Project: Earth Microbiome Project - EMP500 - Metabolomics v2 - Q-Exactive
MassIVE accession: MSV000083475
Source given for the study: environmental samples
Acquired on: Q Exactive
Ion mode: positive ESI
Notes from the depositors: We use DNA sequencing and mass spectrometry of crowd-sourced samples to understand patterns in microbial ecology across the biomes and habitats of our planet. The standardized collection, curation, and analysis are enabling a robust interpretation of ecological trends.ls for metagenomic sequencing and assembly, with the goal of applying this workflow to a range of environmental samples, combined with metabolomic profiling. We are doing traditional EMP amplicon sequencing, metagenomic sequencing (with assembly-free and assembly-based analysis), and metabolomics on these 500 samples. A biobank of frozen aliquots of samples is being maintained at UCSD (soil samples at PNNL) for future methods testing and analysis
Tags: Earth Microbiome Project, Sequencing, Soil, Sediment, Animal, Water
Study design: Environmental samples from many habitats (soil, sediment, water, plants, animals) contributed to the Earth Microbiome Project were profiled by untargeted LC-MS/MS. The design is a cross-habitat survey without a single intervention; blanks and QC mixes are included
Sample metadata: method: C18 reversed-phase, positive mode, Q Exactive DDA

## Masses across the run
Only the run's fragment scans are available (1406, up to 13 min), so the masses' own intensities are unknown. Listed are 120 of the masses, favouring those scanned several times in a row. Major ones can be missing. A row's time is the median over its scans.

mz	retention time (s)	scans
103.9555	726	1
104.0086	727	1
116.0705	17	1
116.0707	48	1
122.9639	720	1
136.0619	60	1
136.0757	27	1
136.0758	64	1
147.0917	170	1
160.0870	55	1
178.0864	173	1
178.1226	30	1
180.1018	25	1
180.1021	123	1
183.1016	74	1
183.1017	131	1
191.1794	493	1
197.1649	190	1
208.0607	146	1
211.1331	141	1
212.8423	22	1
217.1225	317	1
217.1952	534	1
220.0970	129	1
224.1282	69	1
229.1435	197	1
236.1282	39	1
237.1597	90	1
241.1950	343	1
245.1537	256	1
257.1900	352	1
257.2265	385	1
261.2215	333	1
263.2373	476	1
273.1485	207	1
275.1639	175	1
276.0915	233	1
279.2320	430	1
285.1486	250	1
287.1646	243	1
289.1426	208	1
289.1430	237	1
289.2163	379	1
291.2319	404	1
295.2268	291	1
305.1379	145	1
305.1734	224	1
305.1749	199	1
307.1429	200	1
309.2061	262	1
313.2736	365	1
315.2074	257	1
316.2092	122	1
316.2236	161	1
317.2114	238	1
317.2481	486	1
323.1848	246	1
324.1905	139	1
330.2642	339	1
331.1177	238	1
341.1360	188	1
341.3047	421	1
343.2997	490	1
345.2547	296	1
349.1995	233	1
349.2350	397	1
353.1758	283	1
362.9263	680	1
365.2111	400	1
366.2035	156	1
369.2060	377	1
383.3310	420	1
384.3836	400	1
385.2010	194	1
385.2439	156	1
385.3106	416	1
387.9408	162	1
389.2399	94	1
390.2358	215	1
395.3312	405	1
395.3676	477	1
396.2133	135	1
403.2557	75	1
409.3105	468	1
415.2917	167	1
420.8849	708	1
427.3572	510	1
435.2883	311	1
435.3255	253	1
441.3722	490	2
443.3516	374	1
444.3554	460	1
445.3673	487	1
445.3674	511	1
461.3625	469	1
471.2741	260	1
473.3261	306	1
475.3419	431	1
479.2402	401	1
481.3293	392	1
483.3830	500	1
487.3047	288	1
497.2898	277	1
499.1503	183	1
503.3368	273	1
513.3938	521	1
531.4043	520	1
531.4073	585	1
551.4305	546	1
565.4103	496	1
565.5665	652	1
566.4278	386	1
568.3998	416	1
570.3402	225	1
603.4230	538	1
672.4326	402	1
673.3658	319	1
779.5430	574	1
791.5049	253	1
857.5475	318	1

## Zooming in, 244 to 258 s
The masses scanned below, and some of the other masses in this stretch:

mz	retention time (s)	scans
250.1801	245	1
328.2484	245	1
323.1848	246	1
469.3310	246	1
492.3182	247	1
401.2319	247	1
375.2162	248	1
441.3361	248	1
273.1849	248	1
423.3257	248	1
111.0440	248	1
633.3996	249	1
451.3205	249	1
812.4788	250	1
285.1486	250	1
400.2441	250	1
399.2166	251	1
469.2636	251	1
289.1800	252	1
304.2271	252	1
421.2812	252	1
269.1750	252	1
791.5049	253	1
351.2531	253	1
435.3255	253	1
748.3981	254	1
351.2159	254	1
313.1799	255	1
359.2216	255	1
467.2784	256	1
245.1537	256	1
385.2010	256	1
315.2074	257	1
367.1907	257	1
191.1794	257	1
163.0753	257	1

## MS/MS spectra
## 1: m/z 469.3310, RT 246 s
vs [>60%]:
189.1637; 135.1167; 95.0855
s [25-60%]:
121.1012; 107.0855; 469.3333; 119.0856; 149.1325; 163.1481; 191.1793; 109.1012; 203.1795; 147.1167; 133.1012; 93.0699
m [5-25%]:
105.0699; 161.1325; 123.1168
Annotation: Composition C30H45O4+; not identified further. Estimated probability 1.00. Class: Prenol lipids. Possibly formed in the source.
Annotated peaks:
- 93.0699 = C7H9+
- 95.0855 = C7H11+
- 105.0699 = C8H9+
- 107.0855 = C8H11+
- 109.1012 = C8H13+
- 119.0856 = C9H11+
- 149.1325 = C11H17+
- 163.1481 = C12H19+
- 189.1637 = C14H21+
- 191.1793 = C14H23+
- 203.1795 = C15H23+
- 469.3333 = precursor

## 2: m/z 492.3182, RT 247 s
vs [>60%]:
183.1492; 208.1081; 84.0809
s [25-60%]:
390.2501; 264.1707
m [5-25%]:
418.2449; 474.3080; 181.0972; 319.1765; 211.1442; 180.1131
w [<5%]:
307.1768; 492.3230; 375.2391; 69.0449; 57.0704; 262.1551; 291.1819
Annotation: Mass differences fit H2O to 474.3080. Fragments with one fitting formula: 84.0809 C5H10N+.

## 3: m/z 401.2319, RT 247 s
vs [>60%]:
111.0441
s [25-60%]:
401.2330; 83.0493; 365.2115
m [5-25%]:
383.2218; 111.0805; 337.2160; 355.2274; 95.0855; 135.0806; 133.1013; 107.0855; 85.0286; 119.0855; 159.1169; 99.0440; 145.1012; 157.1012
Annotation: Composition C24H33O5+; not identified further. Estimated probability 1.00.
Annotated peaks:
- 83.0493 = C5H7O+
- 85.0286 = C4H5O2+
- 95.0855 = C7H11+
- 99.0440 = C5H7O2+
- 107.0855 = C8H11+
- 111.0441 = C6H7O2+
- 111.0805 = C7H11O+
- 119.0855 = C9H11+
- 135.0806 = C9H11O+
- 157.1012 = C12H13+
- 337.2160 = C23H29O2+ loss of CH2O2 + H2O
- 355.2274 = C23H31O3+ loss of CH2O2
- 365.2115 = C24H29O3+ loss of 2 H2O
- 383.2218 = C24H31O4+ loss of H2O
- 401.2330 = precursor

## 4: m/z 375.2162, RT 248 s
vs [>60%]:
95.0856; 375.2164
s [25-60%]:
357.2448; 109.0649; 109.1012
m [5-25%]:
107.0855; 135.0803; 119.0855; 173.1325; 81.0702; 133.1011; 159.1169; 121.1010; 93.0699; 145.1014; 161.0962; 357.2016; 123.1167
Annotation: C22H31O5+; most likely C22H30O5 as [M+H]+. No structure assigned. Estimated probability 0.80.
Annotated peaks:
- 81.0702 = C6H9+
- 93.0699 = C7H9+
- 95.0856 = C7H11+
- 107.0855 = C8H11+
- 109.0649 = C7H9O+
- 109.1012 = C8H13+
- 119.0855 = C9H11+
- 135.0803 = C9H11O+
- 161.0962 = C11H13O+
- 375.2164 = precursor

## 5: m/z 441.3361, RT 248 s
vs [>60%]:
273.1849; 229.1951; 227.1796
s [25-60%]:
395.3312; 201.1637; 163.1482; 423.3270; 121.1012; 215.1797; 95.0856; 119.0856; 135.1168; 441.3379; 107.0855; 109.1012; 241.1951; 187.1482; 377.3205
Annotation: Level 3: related to the [M+H-H2O]+ ion of Maslinic acid, CC1(C)CCC2(C(=O)O)CCC3(C)C(=CCC4C5(C)CC(O)C(O)C(C)(C)C5CCC43C)C2C1, with -CH2 (-14.0157 Da). Ion formula C29H45O3+. Treat the relationship as a lead only.
Annotated peaks:
- 95.0856 = C7H11+
- 107.0855 = C8H11+
- 109.1012 = C8H13+
- 119.0856 = C9H11+
- 163.1482 = C12H19+
- 187.1482 = C14H19+
- 201.1637 = C15H21+
- 215.1797 = C16H23+
- 227.1796 = C17H23+
- 229.1951 = C17H25+
- 241.1951 = C18H25+
- 273.1849 = C18H25O2+ loss of C11H20O
- 377.3205 = C28H41+ loss of CH2O2 + H2O
- 395.3312 = C28H43O+ loss of CH2O2
- 423.3270 = C29H43O2+ loss of H2O
- 441.3379 = precursor

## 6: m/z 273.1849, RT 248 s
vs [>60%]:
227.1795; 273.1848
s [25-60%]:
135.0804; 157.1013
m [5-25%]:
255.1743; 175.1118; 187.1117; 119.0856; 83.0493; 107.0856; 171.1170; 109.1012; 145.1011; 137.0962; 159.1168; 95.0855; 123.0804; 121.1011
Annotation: Composition C18H25O2+; not identified further. Estimated probability 0.99.
Annotated peaks:
- 83.0493 = C5H7O+ loss of C13H18O
- 95.0855 = C7H11+ loss of C11H14O2
- 107.0856 = C8H11+ loss of C10H14O2
- 109.1012 = C8H13+ loss of C10H12O2
- 119.0856 = C9H11+ loss of C9H14O2
- 123.0804 = C8H11O+ loss of C10H14O
- 135.0804 = C9H11O+ loss of C9H14O
- 137.0962 = C9H13O+ loss of C9H12O
- 157.1013 = C12H13+ loss of C6H12O2
- 171.1170 = C13H15+ loss of C5H10O2
- 175.1118 = C12H15O+ loss of C6H10O
- 187.1117 = C13H15O+ loss of C5H10O
- 227.1795 = C17H23+ loss of CH2O2
- 255.1743 = C18H23O+ loss of H2O
- 273.1848 = precursor

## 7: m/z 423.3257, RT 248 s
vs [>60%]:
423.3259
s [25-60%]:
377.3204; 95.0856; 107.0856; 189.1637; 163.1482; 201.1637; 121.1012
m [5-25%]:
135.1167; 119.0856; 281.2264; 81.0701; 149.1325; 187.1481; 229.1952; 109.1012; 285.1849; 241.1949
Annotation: Composition C29H43O2+; not identified further. Estimated probability 0.98.
Annotated peaks:
- 81.0701 = C6H9+
- 95.0856 = C7H11+
- 107.0856 = C8H11+
- 109.1012 = C8H13+
- 119.0856 = C9H11+
- 149.1325 = C11H17+
- 163.1482 = C12H19+
- 187.1481 = C14H19+
- 189.1637 = C14H21+
- 201.1637 = C15H21+
- 229.1952 = C17H25+ loss of C12H18O2
- 241.1949 = C18H25+ loss of C11H18O2
- 281.2264 = C21H29+ loss of C8H14O2
- 285.1849 = C19H25O2+ loss of C10H18
- 377.3204 = C28H41+ loss of CH2O2
- 423.3259 = precursor

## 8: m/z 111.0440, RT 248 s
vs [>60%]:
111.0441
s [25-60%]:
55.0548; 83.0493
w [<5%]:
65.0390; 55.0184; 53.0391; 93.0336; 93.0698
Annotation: Composition C6H7O2+; not identified further. Estimated probability 1.00.
Annotated peaks:
- 55.0184 = C3H3O+ loss of C3H4O
- 55.0548 = C4H7+ loss of C2O2
- 65.0390 = C5H5+ loss of CH2O2
- 83.0493 = C5H7O+ loss of CO
- 111.0441 = precursor

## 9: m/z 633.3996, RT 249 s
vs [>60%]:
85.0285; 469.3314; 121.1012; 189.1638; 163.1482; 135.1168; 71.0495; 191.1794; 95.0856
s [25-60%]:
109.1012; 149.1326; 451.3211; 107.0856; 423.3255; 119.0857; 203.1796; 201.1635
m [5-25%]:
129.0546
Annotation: C36H57O9+; most likely C36H56O9 as [M+H]+. No structure assigned. Estimated probability 0.89.
Annotated peaks:
- 71.0495 = C4H7O+
- 85.0285 = C4H5O2+
- 95.0856 = C7H11+
- 107.0856 = C8H11+
- 109.1012 = C8H13+
- 119.0857 = C9H11+
- 129.0546 = C6H9O3+
- 149.1326 = C11H17+
- 163.1482 = C12H19+
- 189.1638 = C14H21+
- 191.1794 = C14H23+
- 201.1635 = C15H21+
- 203.1796 = C15H23+
- 423.3255 = C29H43O2+
- 451.3211 = C30H43O3+ loss of C6H14O6
- 469.3314 = C30H45O4+ loss of C6H12O5
Ranked candidates for C36H56O9 [M+H]+:
- CC1CCC2(C(=O)O)CCC3(C(=O)O)C(=CCC4C5(C)CCC(OC6OC(C)C(O)C(O)C6O)C(C)(C)C5CCC43C)C2C1C 0.15
- Calenduloside E, CC1(C)CCC2(C(=O)O)CCC3(C)C(=CCC4C5(C)CCC(OC6OC(C(=O)O)C(O)C(O)C6O)C(C)(C)C5CCC43C)C2C1 0.06
- something else 0.79

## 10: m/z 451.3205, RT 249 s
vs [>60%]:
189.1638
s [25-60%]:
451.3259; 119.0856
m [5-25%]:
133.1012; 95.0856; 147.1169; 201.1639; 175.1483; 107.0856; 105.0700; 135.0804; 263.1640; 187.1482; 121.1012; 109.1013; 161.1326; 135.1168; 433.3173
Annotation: Level 3: related to the [M+H-H2O]+ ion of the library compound, CC(=CCCC(C)C1CCC2(C)C3=CCC4C(C)(C)C(=O)CCC4(C)C3CCC12C)C(=O)O, with +O -H2 (+13.9793 Da). That gives C30H43O3+. The scaffold is a hypothesis.
Annotated peaks:
- 95.0856 = C7H11+
- 105.0700 = C8H9+
- 107.0856 = C8H11+
- 109.1013 = C8H13+
- 119.0856 = C9H11+
- 135.0804 = C9H11O+
- 175.1483 = C13H19+
- 187.1482 = C14H19+
- 189.1638 = C14H21+
- 201.1639 = C15H21+
- 451.3259 = precursor

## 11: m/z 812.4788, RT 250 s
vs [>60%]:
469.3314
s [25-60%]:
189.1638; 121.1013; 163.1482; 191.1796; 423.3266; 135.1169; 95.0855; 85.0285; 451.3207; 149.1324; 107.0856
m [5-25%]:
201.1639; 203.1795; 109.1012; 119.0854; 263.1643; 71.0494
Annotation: [M+NH4]+, C42H66O14, CC12CCC3C(C)(C)C(OC4OC(C)C(O)C(O)C4O)CCC3(C)C1CC=C1C3C(C)C(C)CCC3(C(=O)OC3OC(CO)C(O)C(O)C3O)CCC12C(=O)O, Hexopyranose, 1-O-[3-[(6-deoxyhexopyranosyl)oxy]-27-hydroxy-27,28-dioxours-12-en-28-yl]- [level 2] No standard was run, so an isomer is possible.
Annotated peaks:
- 71.0494 = C4H7O+
- 85.0285 = C4H5O2+
- 95.0855 = C7H11+
- 107.0856 = C8H11+
- 109.1012 = C8H13+
- 119.0854 = C9H11+
- 149.1324 = C11H17+
- 163.1482 = C12H19+
- 189.1638 = C14H21+
- 191.1796 = C14H23+
- 201.1639 = C15H21+
- 203.1795 = C15H23+
- 263.1643 = C16H23O3+
- 423.3266 = C29H43O2+
- 451.3207 = C30H43O3+
- 469.3314 = C30H45O4+

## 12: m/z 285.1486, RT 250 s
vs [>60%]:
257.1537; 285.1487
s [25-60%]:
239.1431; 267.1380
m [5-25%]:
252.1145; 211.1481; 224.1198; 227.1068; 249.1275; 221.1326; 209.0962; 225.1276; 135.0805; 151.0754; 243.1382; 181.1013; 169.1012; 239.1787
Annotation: Composition C18H21O3+; not identified further. Estimated probability 1.00.
Annotated peaks:
- 135.0805 = C9H11O+ loss of C9H10O2
- 151.0754 = C9H11O2+ loss of C9H10O
- 169.1012 = C13H13+ loss of C5H8O3
- 181.1013 = C14H13+ loss of C4H8O3
- 209.0962 = C15H13O+ loss of C3H8O2
- 211.1481 = C16H19+ loss of C2H2O3
- 221.1326 = C17H17+ loss of CH2O2 + H2O
- 224.1198 = C16H16O+•
- 225.1276 = C16H17O+ loss of C2H4O2
- 227.1068 = C15H15O2+ loss of C3H6O
- 239.1431 = C17H19O+ loss of CH2O2
- 243.1382 = C16H19O2+ loss of C2H2O
- 249.1275 = C18H17O+ loss of 2 H2O
- 252.1145 = C17H16O2+•
- 257.1537 = C17H21O2+ loss of CO
- 267.1380 = C18H19O2+ loss of H2O
- 285.1487 = precursor

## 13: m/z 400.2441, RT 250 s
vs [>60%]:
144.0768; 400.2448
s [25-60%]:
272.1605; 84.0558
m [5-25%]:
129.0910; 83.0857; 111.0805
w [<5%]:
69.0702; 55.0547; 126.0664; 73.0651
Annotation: Candidate ion formulas, none certain: C19H34N3O6+, score 0.90. If right, neutral C19H33N3O6, [M+H]+. If C19H34N3O6+: peaks explained: 272.1605 C12H22N3O4+, 144.0768 C5H10N3O2+, 129.0910 C7H13O2+, 111.0805 C7H11O+, 84.0558 C3H6N3+, 83.0857 C6H11+.

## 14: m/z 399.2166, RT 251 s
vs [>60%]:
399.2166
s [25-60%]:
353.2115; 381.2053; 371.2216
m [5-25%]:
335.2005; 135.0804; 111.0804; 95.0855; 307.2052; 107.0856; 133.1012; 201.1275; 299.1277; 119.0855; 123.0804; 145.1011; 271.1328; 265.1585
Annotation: Composition C24H31O5+; not identified further. Estimated probability 0.99.
Annotated peaks:
- 95.0855 = C7H11+
- 107.0856 = C8H11+
- 111.0804 = C7H11O+
- 119.0855 = C9H11+
- 123.0804 = C8H11O+
- 135.0804 = C9H11O+
- 201.1275 = C14H17O+ loss of C10H14O4
- 265.1585 = C19H21O+ loss of C5H10O4
- 271.1328 = C17H19O3+ loss of C7H12O2
- 299.1277 = C18H19O4+ loss of C6H12O
- 307.2052 = C22H27O+ loss of C2H4O4
- 335.2005 = C23H27O2+ loss of CH2O2 + H2O
- 353.2115 = C23H29O3+ loss of CH2O2
- 371.2216 = C23H31O4+ loss of CO
- 381.2053 = C24H29O4+ loss of H2O
- 399.2166 = precursor

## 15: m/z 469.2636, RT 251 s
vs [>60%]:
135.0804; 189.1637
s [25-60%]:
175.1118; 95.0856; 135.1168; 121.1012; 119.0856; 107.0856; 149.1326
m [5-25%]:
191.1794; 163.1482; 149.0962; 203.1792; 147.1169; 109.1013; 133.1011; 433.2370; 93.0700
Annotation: Candidate ion formulas, none certain: C21H41O11+, score 0.52. If right, neutral C21H40O11, [M+H]+. If C21H41O11+: assigned ions: 203.1792 C15H23+, 191.1794 C14H23+, 189.1637 C14H21+, 175.1118 C12H15O+, 163.1482 C12H19+, 149.1326 C11H17+, 149.0962 C10H13O+, 135.0804 C9H11O+, 119.0856 C9H11+, 109.1013 C8H13+, 107.0856 C8H11+, 95.0856 C7H11+, 93.0700 C7H9+.

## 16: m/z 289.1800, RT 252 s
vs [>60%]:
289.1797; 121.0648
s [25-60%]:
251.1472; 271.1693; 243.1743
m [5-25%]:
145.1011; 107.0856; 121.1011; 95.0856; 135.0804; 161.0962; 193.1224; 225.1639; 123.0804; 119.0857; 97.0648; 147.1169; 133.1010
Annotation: Composition C18H25O3+; not identified further. Estimated probability 0.98.
Annotated peaks:
- 95.0856 = C7H11+ loss of C11H14O3
- 97.0648 = C6H9O+ loss of C12H16O2
- 107.0856 = C8H11+ loss of C10H14O3
- 119.0857 = C9H11+ loss of C9H14O3
- 121.0648 = C8H9O+ loss of C10H16O2
- 123.0804 = C8H11O+ loss of C10H14O2
- 135.0804 = C9H11O+ loss of C9H14O2
- 161.0962 = C11H13O+ loss of C7H12O2
- 193.1224 = C12H17O2+ loss of C6H8O
- 225.1639 = C17H21+ loss of CH2O2 + H2O
- 243.1743 = C17H23O+ loss of CH2O2
- 271.1693 = C18H23O2+ loss of H2O
- 289.1797 = precursor

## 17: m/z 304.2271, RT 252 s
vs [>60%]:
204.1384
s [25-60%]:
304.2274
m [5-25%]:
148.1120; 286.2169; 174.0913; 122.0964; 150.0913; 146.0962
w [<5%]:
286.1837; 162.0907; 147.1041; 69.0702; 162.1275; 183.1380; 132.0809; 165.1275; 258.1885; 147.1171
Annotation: Composition C19H30NO2+; not identified further. Estimated probability 1.00.
Annotated peaks:
- 122.0964 = C8H12N+ loss of C11H18O2
- 146.0962 = C10H12N+ loss of C9H18O2
- 148.1120 = C10H14N+ loss of C9H16O2
- 150.0913 = C9H12NO+ loss of C10H18O
- 162.0907 = C10H12NO+ loss of C9H18O
- 174.0913 = C11H12NO+ loss of C8H18O
- 204.1384 = C13H18NO+ loss of C6H12O
- 286.2169 = C19H28NO+ loss of H2O
- 304.2274 = precursor

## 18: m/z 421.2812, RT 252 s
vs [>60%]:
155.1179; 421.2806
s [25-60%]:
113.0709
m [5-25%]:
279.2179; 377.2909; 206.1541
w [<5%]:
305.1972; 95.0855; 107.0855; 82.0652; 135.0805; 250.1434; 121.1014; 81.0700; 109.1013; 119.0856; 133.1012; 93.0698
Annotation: C22H37N4O4+; most likely C22H36N4O4 as [M+H]+. No structure assigned. Estimated probability 0.80.
Annotated peaks:
- 95.0855 = C7H11+
- 113.0709 = C5H9N2O+
- 155.1179 = C8H15N2O+
- 206.1541 = C13H20NO+
- 279.2179 = C15H27N4O+ loss of C7H10O3
- 305.1972 = C16H25N4O2+ loss of C6H12O2
- 377.2909 = C21H37N4O2+ loss of CO2
- 421.2806 = precursor

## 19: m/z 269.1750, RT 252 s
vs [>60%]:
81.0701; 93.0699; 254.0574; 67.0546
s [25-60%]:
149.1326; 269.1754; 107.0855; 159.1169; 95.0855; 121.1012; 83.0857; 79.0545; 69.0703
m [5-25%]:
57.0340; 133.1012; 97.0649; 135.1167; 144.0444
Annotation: Composition C15H25O4+; not identified further. Estimated probability 1.00.
Annotated peaks:
- 57.0340 = C3H5O+
- 67.0546 = C5H7+
- 69.0703 = C5H9+
- 79.0545 = C6H7+ loss of C9H18O4
- 81.0701 = C6H9+ loss of C9H16O4
- 83.0857 = C6H11+ loss of C9H14O4
- 93.0699 = C7H9+ loss of C8H16O4
- 95.0855 = C7H11+ loss of C8H14O4
- 97.0649 = C6H9O+ loss of C9H16O3
- 107.0855 = C8H11+ loss of C7H14O4
- 149.1326 = C11H17+ loss of C4H8O4
- 269.1754 = precursor

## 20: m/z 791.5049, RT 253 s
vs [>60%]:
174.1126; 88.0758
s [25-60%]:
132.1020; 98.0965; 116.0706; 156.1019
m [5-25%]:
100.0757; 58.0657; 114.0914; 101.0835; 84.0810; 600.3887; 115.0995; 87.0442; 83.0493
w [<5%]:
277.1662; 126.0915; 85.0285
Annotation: Fragments with one fitting formula: 174.1126 C8H16NO3+, 156.1019 C8H14NO2+, 132.1020 C6H14NO2+, 116.0706 C5H10NO2+, 114.0914 C6H12NO+, 100.0757 C5H10NO+, 98.0965 C6H12N+, 88.0758 C4H10NO+, 87.0442 C4H7O2+, 84.0810 C5H10N+, 83.0493 C5H7O+, 58.0657 C3H8N+.

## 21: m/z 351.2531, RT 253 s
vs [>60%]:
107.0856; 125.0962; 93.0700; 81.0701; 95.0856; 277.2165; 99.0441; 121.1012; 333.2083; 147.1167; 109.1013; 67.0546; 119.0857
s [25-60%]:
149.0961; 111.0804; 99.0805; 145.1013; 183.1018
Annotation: Best ion formula, uncertain: C21H35O4+. Estimated probability 0.56.
Annotated peaks:
- 67.0546 = C5H7+
- 81.0701 = C6H9+
- 93.0700 = C7H9+
- 95.0856 = C7H11+
- 99.0441 = C5H7O2+
- 99.0805 = C6H11O+
- 107.0856 = C8H11+
- 109.1013 = C8H13+
- 111.0804 = C7H11O+
- 119.0857 = C9H11+
- 125.0962 = C8H13O+
- 149.0961 = C10H13O+
- 183.1018 = C10H15O3+ loss of C11H20O
- 277.2165 = C18H29O2+ loss of C3H6O2

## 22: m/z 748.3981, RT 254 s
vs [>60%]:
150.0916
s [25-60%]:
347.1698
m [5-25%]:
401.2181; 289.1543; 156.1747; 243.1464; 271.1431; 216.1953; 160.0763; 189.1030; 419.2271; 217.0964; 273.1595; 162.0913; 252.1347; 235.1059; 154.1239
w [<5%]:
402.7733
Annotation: Fragments with one fitting formula: 156.1747 C10H22N+, 150.0916 C9H12NO+.

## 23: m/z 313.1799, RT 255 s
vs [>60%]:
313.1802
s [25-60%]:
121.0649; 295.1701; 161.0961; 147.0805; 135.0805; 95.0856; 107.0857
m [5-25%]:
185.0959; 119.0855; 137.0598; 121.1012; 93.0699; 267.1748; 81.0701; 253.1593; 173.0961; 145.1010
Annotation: Composition C20H25O3+; not identified further. Estimated probability 1.00.
Annotated peaks:
- 81.0701 = C6H9+
- 93.0699 = C7H9+
- 95.0856 = C7H11+
- 107.0857 = C8H11+
- 119.0855 = C9H11+ loss of C11H14O3
- 121.0649 = C8H9O+ loss of C12H16O2
- 135.0805 = C9H11O+ loss of C11H14O2
- 137.0598 = C8H9O2+ loss of C12H16O
- 147.0805 = C10H11O+ loss of C10H14O2
- 161.0961 = C11H13O+ loss of C9H12O2
- 173.0961 = C12H13O+ loss of C8H12O2
- 185.0959 = C13H13O+ loss of C7H12O2
- 253.1593 = C18H21O+ loss of C2H4O2
- 267.1748 = C19H23O+ loss of CH2O2
- 295.1701 = C20H23O2+ loss of H2O
- 313.1802 = precursor

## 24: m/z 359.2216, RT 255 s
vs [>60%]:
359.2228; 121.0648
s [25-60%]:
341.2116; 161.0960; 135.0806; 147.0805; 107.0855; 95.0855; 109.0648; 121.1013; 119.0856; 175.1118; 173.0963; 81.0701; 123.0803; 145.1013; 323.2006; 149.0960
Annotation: Composition C22H31O4+; not identified further. Estimated probability 1.00.
Annotated peaks:
- 81.0701 = C6H9+
- 95.0855 = C7H11+
- 107.0855 = C8H11+
- 109.0648 = C7H9O+
- 119.0856 = C9H11+
- 121.0648 = C8H9O+
- 123.0803 = C8H11O+
- 135.0806 = C9H11O+
- 147.0805 = C10H11O+
- 149.0960 = C10H13O+
- 161.0960 = C11H13O+ loss of C11H18O3
- 173.0963 = C12H13O+ loss of C10H18O3
- 175.1118 = C12H15O+ loss of C10H16O3
- 323.2006 = C22H27O2+ loss of 2 H2O
- 341.2116 = C22H29O3+ loss of H2O
- 359.2228 = precursor
Ranked candidates:
- Canrenoic acid, CC12CCC(=O)C=C1C=CC1C2CCC2(C)C1CCC2(O)CCC(=O)O as [M+H]+ 0.17
- Endecaphyllacin a, CC1(C)C(=O)C(O)CC2C1=CCC1C2(C)C(=O)CC2(C)CC(=O)CC12C as [M+H]+ 0.06
- irciformonin B, CC(=CC(O)CC(C)=CCCc1ccoc1)CCC(O)C1(C)CCC(=O)O1 as [M+H-H2O]+ 0.04
- something else 0.73

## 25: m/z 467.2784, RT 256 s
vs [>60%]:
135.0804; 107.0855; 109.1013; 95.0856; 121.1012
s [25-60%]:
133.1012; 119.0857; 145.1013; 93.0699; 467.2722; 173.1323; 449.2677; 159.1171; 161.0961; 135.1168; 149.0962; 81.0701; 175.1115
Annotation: Composition C29H39O5+; not identified further. Estimated probability 0.94.
Annotated peaks:
- 81.0701 = C6H9+
- 93.0699 = C7H9+
- 95.0856 = C7H11+
- 107.0855 = C8H11+
- 109.1013 = C8H13+
- 119.0857 = C9H11+
- 135.0804 = C9H11O+
- 149.0962 = C10H13O+
- 161.0961 = C11H13O+
- 175.1115 = C12H15O+
- 449.2677 = C29H37O4+ loss of H2O

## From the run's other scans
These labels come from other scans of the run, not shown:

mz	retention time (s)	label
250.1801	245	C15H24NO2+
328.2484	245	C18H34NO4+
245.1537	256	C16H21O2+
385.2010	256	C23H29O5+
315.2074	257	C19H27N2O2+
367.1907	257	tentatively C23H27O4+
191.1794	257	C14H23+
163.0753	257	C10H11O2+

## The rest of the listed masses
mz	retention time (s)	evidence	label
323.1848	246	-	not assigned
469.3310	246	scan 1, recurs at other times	C30H45O4+ (perhaps background, or a peak's tail)
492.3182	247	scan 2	not assigned
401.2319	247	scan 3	C24H33O5+
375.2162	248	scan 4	probably C22H30O5 [M+H]+
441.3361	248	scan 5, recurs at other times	C29H45O3+ (perhaps background, or a peak's tail)
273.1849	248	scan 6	C18H25O2+
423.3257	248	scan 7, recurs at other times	C29H43O2+ (perhaps background, or a peak's tail)
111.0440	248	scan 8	C6H7O2+
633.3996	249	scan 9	probably C36H56O9 [M+H]+
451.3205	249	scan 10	C30H43O3+
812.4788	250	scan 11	putatively Hexopyranose, 1-O-[3-[(6-deoxyhexopyranosyl)oxy]-27-hydroxy-27,28-dioxours-12-en-28-yl]- or an isomer, C42H66O14 [M+NH4]+
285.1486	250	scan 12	C18H21O3+
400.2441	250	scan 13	not assigned
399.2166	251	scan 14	C24H31O5+
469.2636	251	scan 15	not assigned
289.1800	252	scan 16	C18H25O3+
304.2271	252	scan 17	C19H30NO2+
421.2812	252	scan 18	probably C22H36N4O4 [M+H]+
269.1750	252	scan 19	C15H25O4+
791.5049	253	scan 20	not assigned
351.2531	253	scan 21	tentatively C21H35O4+
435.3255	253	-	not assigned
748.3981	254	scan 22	not assigned
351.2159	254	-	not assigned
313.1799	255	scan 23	C20H25O3+
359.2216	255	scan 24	C22H31O4+
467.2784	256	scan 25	C29H39O5+